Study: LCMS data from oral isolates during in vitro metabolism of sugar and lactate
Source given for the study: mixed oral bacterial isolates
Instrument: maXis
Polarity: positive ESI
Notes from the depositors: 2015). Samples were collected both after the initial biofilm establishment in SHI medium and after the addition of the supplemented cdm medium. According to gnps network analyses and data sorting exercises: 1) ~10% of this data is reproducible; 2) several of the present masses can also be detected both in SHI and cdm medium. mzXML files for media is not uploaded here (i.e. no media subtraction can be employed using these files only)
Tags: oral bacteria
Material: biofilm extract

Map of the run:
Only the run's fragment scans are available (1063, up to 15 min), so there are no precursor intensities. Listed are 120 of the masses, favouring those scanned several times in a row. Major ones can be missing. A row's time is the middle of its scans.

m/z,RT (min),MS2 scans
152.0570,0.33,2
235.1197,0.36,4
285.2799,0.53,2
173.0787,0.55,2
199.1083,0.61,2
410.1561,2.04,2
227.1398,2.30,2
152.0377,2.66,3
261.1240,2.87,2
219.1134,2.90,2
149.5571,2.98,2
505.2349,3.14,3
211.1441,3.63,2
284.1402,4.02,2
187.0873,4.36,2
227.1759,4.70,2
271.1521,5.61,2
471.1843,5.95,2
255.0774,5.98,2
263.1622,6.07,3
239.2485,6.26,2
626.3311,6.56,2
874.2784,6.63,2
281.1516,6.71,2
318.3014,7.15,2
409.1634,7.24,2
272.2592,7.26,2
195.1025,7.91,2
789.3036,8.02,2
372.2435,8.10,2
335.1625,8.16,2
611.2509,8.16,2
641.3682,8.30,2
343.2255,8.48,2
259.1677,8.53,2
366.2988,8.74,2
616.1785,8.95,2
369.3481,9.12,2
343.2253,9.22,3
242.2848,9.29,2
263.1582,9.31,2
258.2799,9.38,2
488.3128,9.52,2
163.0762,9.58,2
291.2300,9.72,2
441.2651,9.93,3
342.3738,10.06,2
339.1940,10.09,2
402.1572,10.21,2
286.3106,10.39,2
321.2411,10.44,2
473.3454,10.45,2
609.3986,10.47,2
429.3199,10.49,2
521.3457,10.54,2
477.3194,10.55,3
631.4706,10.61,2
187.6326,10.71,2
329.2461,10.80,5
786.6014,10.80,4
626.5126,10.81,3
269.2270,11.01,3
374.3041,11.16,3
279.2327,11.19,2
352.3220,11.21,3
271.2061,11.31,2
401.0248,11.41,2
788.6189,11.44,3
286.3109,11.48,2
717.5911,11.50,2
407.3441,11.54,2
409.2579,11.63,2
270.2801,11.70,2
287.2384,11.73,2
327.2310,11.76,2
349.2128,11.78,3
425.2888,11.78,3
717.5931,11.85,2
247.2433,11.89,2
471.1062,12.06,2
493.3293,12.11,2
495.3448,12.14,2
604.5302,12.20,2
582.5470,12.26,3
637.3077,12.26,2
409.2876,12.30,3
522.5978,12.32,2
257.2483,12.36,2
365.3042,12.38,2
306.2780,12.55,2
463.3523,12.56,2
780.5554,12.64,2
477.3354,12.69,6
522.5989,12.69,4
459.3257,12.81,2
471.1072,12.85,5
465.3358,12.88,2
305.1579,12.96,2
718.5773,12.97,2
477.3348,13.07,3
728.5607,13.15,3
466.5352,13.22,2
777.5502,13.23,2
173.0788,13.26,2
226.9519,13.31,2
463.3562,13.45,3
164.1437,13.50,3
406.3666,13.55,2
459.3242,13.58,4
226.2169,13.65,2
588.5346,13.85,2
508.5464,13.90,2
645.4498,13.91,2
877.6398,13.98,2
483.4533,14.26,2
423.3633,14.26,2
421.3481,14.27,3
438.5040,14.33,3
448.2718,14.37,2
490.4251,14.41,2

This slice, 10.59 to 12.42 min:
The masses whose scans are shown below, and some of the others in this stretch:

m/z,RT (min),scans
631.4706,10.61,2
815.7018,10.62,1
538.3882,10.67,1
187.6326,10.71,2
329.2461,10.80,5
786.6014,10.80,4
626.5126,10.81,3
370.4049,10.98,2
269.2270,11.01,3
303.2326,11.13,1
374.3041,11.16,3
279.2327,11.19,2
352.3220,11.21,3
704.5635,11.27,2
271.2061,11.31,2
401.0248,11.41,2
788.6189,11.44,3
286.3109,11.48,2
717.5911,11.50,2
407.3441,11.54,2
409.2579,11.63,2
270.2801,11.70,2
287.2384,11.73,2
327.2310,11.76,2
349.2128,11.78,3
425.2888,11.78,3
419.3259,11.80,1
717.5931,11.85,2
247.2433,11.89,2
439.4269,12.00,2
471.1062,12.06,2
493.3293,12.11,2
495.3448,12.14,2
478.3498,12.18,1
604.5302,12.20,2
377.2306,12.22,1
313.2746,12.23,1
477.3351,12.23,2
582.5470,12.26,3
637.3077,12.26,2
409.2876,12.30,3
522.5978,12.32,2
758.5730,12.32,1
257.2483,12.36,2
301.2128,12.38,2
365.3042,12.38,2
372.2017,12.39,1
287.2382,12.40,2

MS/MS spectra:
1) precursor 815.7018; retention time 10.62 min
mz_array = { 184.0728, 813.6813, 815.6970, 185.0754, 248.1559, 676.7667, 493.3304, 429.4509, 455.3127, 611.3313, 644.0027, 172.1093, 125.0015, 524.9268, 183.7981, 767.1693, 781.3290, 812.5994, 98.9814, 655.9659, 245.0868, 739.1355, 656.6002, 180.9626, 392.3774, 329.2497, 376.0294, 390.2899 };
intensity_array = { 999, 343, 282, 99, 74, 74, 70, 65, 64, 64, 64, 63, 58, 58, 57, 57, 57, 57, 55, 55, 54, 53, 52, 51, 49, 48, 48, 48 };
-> Fragments are those of a sphingomyelin. Mass fits SM 42:1;O2, C47H95N2O6P, as [M+H]+.
Peak formulas, by exact mass:
184.0728 C5H15NO4P+
245.0868 C6H18N2O6P+
329.2497 C22H33O2+
815.6970 precursor

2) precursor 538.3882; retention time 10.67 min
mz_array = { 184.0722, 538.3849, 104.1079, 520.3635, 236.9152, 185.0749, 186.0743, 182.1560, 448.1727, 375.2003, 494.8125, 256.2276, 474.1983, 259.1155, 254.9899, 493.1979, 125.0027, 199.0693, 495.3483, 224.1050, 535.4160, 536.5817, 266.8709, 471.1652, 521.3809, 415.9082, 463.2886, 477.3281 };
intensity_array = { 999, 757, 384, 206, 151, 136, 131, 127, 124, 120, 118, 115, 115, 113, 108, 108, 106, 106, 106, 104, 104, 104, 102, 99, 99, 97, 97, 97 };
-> [M+H]+ of LPC 19:0, C27H56NO7P (rule-based lipid annotation). Branching and the place of the chain on the backbone are not determined.
Peak formulas, by exact mass:
104.1079 C5H14NO+
184.0722 C5H15NO4P+
256.2276 C15H30NO2+
477.3281 C25H50O6P+ (C2H7NO lost)
495.3483 C25H52O7P+ (C2H5N lost)
538.3849 precursor

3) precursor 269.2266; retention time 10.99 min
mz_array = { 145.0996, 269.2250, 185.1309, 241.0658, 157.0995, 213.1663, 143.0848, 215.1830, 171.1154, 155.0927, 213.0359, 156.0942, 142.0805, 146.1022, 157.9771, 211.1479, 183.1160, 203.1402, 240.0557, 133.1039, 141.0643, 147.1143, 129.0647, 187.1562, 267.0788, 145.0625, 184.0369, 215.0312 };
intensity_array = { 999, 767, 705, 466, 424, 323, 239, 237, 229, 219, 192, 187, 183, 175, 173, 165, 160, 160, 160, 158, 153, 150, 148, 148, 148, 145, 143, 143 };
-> Ion formula probably C20H29+.

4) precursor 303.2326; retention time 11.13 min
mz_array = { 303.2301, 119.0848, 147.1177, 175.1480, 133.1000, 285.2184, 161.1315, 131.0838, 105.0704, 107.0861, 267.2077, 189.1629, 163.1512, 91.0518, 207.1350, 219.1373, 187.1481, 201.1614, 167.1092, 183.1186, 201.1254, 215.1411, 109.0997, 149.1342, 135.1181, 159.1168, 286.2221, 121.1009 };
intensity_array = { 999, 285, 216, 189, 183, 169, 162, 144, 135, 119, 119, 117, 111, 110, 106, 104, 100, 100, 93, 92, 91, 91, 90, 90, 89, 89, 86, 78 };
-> The ion is C20H31O2+.
Peak formulas, by exact mass:
105.0704 C8H9+
107.0861 C8H11+
109.0997 C8H13+
119.0848 C9H11+
121.1009 C9H13+
131.0838 C10H11+
133.1000 C10H13+
135.1181 C10H15+
147.1177 C11H15+
159.1168 C12H15+
161.1315 C12H17+
175.1480 C13H19+
187.1481 C14H19+
189.1629 C14H21+
201.1254 C14H17O+
201.1614 C15H21+
215.1411 C15H19O+ (C5H12O lost)
219.1373 C14H19O2+ (C6H12 lost)
267.2077 C20H27+ (2 H2O lost)
285.2184 C20H29O+ (H2O lost)
303.2301 precursor

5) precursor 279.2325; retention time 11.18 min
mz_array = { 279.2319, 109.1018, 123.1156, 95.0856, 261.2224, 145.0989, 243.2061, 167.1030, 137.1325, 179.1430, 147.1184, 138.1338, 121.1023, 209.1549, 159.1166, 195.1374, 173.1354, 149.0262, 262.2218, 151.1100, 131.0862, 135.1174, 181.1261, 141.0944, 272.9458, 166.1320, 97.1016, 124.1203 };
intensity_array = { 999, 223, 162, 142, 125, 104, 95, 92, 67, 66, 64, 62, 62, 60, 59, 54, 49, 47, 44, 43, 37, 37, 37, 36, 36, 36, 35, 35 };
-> The ion is C18H31O2+.
Peak formulas, by exact mass:
95.0856 C7H11+
97.1016 C7H13+
109.1018 C8H13+
121.1023 C9H13+
123.1156 C9H15+
131.0862 C10H11+
135.1174 C10H15+
137.1325 C10H17+
147.1184 C11H15+
151.1100 C10H15O+
179.1430 C12H19O+
195.1374 C12H19O2+ (C6H12 lost)
209.1549 C13H21O2+ (C5H10 lost)
261.2224 C18H29O+ (H2O lost)
279.2319 precursor

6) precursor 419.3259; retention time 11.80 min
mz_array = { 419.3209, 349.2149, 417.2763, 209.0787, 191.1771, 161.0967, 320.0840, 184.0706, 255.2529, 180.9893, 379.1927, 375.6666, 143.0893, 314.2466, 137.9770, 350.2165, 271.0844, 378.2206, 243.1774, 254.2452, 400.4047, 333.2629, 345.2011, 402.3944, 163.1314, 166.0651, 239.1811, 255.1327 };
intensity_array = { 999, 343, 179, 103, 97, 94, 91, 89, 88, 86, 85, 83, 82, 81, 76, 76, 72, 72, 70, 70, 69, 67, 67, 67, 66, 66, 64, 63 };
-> Small ions: 163.1314 C8H19O3+.

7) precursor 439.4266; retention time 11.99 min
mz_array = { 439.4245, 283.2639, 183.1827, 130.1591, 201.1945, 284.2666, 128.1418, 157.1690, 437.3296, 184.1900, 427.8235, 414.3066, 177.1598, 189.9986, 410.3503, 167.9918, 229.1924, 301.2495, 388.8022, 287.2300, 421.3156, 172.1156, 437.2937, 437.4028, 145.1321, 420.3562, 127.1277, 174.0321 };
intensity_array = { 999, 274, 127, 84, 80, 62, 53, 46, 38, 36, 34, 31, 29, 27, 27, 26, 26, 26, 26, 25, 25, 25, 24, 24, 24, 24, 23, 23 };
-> Small ions: 157.1690 C9H21N2+, 130.1591 C8H20N+, 128.1418 C8H18N+.

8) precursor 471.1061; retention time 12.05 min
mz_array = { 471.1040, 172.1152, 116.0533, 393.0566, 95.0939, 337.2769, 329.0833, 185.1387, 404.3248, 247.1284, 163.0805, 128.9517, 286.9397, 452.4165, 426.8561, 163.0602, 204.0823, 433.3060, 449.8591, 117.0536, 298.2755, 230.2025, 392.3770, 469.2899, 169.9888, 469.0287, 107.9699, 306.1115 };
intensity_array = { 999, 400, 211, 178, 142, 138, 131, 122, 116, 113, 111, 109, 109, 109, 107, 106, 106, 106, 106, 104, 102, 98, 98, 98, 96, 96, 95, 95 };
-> Neutral losses: C6H6 to 393.0566. Small ions: 117.0536 C5H9O3+.

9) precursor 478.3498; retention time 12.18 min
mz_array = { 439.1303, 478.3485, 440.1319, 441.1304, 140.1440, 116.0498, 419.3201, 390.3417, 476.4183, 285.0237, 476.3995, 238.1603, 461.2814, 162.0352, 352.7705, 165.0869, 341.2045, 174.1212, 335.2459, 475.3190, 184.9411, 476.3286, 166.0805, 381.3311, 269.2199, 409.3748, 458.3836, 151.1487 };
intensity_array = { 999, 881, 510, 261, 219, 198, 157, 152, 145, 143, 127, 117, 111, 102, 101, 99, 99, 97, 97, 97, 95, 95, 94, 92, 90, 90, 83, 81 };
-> Small ions: 151.1487 C11H19+, 140.1440 C9H18N+.

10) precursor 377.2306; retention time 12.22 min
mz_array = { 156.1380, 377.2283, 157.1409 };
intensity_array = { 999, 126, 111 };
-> Ranked ion formulas (unconfirmed): C17H33N2O7+ 0.09.

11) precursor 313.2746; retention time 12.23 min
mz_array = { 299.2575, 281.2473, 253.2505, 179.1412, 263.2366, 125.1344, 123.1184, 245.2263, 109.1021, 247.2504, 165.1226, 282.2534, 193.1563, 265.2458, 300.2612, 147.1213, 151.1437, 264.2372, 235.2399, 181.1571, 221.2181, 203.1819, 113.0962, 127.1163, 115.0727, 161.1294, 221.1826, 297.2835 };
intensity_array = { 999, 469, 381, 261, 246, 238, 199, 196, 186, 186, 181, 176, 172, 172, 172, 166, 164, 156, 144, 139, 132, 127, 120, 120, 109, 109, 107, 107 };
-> Ion formula probably C19H37O3+. Class: Fatty Acyls.
Peak formulas, by exact mass:
109.1021 C8H13+
113.0962 C7H13O+
123.1184 C9H15+
181.1571 C12H21O+
235.2399 C17H31+ (C2H6O3 lost)
245.2263 C18H29+
253.2505 C17H33O+ (C2H4O2 lost)
263.2366 C18H31O+
281.2473 C18H33O2+ (CH4O lost)
299.2575 C18H35O3+ (CH2 lost)
Candidates for C19H36O3 [M+H]+, with the chance of each:
methyl 8-(5-hexyloxolan-2-yl)octanoate, CCCCCCC1CCC(CCCCCCCC(=O)OC)O1 (0.10)
Methyl 12-oxooctadecanoate, CCCCCCC(=O)CCCCCCCCCCC(=O)OC (0.05)
Methyl 10-oxooctadecanoate, CCCCCCCCC(=O)CCCCCCCCC(=O)OC (0.04)
something else (0.81)

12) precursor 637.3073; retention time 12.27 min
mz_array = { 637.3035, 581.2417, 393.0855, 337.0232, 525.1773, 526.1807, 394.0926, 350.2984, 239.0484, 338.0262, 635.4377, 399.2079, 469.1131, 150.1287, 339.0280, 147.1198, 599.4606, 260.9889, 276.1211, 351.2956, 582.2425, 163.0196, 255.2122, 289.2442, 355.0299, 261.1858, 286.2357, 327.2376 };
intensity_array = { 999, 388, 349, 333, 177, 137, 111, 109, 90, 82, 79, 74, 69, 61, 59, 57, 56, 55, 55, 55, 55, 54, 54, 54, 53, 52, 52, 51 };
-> C33H51O8P2+; most likely C33H50O8P2 as [M+H]+. No structure assigned. This scan alone may not settle the call.
Peak formulas, by exact mass:
255.2122 C19H27+
261.1858 C17H25O2+
393.0855 C15H23O8P2+
469.1131 C21H27O8P2+
525.1773 C25H35O8P2+
581.2417 C29H43O8P2+ (C4H8 lost)
637.3035 precursor
Candidates for C33H50O8P2 [M+H]+, with the chance of each:
CC(C)(C)c1ccc(OP2(=O)OCC3(CO2)COP(=O)(Oc2ccc(C(C)(C)C)cc2C(C)(C)C)OC3)c(C(C)(C)C)c1 (0.35)
something else (0.65)

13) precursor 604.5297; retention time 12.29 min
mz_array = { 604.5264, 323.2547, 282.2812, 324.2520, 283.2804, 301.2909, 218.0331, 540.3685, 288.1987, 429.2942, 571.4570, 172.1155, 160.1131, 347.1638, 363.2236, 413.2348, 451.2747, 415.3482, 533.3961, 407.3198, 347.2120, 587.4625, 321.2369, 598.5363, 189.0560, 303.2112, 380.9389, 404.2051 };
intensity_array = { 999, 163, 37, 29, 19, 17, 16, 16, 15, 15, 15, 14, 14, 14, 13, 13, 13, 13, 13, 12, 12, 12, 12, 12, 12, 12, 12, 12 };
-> A weak lead: Cer 36:1;O3, C36H71NO4, [M+Na]+. Another ion of the same compound would help confirm this.
Peak formulas, by exact mass:
160.1131 C11H14N+
282.2812 C18H36NO+
301.2909 C22H37+
321.2369 C18H34NaO3+
604.5264 precursor

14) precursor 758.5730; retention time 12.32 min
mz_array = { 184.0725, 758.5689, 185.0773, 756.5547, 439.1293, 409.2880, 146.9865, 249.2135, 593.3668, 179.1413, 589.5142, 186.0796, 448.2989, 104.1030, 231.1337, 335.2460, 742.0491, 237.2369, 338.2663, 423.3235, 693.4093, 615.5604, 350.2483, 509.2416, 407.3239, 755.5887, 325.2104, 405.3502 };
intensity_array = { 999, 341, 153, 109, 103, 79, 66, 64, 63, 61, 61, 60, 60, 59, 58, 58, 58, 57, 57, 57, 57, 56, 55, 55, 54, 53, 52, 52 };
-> C42H81NO8P+; most likely C42H80NO8P as [M+H]+. No structure assigned. Class: Glycerophospholipids.
Peak formulas, by exact mass:
179.1413 C12H19O+
184.0725 C5H15NO4P+
338.2663 C20H36NO3+
423.3235 C22H48O5P+
758.5689 precursor

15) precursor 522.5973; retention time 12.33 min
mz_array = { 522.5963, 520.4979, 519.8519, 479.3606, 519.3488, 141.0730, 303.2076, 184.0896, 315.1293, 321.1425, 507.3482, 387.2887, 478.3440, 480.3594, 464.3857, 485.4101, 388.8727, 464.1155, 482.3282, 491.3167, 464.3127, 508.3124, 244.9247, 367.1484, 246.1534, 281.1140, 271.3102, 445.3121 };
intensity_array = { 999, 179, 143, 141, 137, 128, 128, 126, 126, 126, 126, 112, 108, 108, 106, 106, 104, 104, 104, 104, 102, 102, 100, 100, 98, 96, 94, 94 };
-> Ion formula probably C36H76N+. This scan alone may not settle the call. Much of the strong signal is not assigned to this ion.

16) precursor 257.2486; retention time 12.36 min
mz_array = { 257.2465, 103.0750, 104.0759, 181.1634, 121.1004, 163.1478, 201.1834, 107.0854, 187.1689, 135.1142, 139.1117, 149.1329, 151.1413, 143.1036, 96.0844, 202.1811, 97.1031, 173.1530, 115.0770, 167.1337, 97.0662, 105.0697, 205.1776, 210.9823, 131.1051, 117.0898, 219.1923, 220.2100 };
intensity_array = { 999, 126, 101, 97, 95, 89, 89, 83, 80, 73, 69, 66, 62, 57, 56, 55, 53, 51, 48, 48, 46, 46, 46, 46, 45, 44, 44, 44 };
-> The ion is C16H33O2+.

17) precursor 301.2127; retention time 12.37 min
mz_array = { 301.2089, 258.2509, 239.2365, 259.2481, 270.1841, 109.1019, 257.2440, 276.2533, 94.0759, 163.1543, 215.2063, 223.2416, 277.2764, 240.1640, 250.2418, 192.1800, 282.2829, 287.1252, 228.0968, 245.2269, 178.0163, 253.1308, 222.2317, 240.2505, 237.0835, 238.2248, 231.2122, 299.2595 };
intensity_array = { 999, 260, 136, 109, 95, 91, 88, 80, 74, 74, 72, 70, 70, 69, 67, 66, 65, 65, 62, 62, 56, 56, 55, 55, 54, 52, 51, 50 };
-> Small ions: 163.1543 C6H19N4O+, 109.1019 C8H13+.

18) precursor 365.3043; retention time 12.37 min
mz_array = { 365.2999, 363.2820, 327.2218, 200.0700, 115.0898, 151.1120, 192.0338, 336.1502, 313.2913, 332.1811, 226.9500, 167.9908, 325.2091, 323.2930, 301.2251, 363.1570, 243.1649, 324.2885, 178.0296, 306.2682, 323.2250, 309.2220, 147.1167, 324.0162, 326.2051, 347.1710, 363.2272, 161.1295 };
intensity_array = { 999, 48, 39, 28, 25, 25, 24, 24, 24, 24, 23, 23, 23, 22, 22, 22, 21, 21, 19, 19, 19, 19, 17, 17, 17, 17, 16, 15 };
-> Ion formula probably C21H42NaO3+. Another ion of the same compound would help confirm this.

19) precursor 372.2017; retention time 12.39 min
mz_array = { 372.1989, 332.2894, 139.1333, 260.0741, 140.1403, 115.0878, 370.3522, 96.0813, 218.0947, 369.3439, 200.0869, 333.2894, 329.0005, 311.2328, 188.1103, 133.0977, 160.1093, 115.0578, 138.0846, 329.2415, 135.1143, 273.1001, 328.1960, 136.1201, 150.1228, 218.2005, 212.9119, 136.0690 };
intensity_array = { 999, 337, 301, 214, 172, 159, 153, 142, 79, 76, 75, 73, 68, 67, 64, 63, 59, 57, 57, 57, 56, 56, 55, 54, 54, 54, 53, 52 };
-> Small ions: 115.0878 C5H11N2O+, 96.0813 C6H10N+.

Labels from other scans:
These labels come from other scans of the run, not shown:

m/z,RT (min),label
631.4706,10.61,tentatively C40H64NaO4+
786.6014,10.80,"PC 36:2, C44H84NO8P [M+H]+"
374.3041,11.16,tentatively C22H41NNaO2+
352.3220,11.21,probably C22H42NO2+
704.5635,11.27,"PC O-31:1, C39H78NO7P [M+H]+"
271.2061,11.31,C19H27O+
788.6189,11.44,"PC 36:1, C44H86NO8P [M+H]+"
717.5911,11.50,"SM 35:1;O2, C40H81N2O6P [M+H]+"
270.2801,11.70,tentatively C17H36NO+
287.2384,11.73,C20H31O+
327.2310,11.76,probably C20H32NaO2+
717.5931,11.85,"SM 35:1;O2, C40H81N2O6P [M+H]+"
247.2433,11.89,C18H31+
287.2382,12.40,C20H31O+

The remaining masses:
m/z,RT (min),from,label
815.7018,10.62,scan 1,"SM 42:1;O2, C47H95N2O6P [M+H]+"
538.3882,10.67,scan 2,"LPC 19:0, C27H56NO7P [M+H]+"
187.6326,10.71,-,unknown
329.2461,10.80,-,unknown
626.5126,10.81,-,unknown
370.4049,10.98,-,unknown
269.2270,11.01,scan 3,tentatively C20H29+
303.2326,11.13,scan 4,C20H31O2+
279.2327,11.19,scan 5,C18H31O2+
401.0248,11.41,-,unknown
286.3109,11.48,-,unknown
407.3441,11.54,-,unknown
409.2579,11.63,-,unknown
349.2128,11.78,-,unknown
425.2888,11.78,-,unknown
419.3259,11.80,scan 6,unknown
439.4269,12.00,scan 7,unknown
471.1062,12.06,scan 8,unknown
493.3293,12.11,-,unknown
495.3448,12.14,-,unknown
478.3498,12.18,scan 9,unknown
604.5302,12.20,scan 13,"tentatively Cer 36:1;O3, C36H71NO4 [M+Na]+"
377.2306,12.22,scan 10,unknown
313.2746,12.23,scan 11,tentatively C19H37O3+
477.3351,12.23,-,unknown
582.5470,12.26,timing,probably [M+H]+ of the molecule that gives 604.5302 (tentatively Cer 36:1;O3)
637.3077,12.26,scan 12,probably C33H50O8P2 [M+H]+
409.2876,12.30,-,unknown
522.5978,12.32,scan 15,tentatively C36H76N+ (the spectrum may be mixed)
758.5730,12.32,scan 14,probably C42H80NO8P [M+H]+
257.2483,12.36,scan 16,probably C16H33O2+
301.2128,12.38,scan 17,unknown
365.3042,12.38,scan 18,tentatively C21H42NaO3+
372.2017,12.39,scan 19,unknown

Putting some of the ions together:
- At 12.20 min, 2 masses probably come from one molecule, tentatively Cer 36:1;O3 (C36H71NO4): 604.5302 [M+Na]+ and 582.5470 [M+H]+.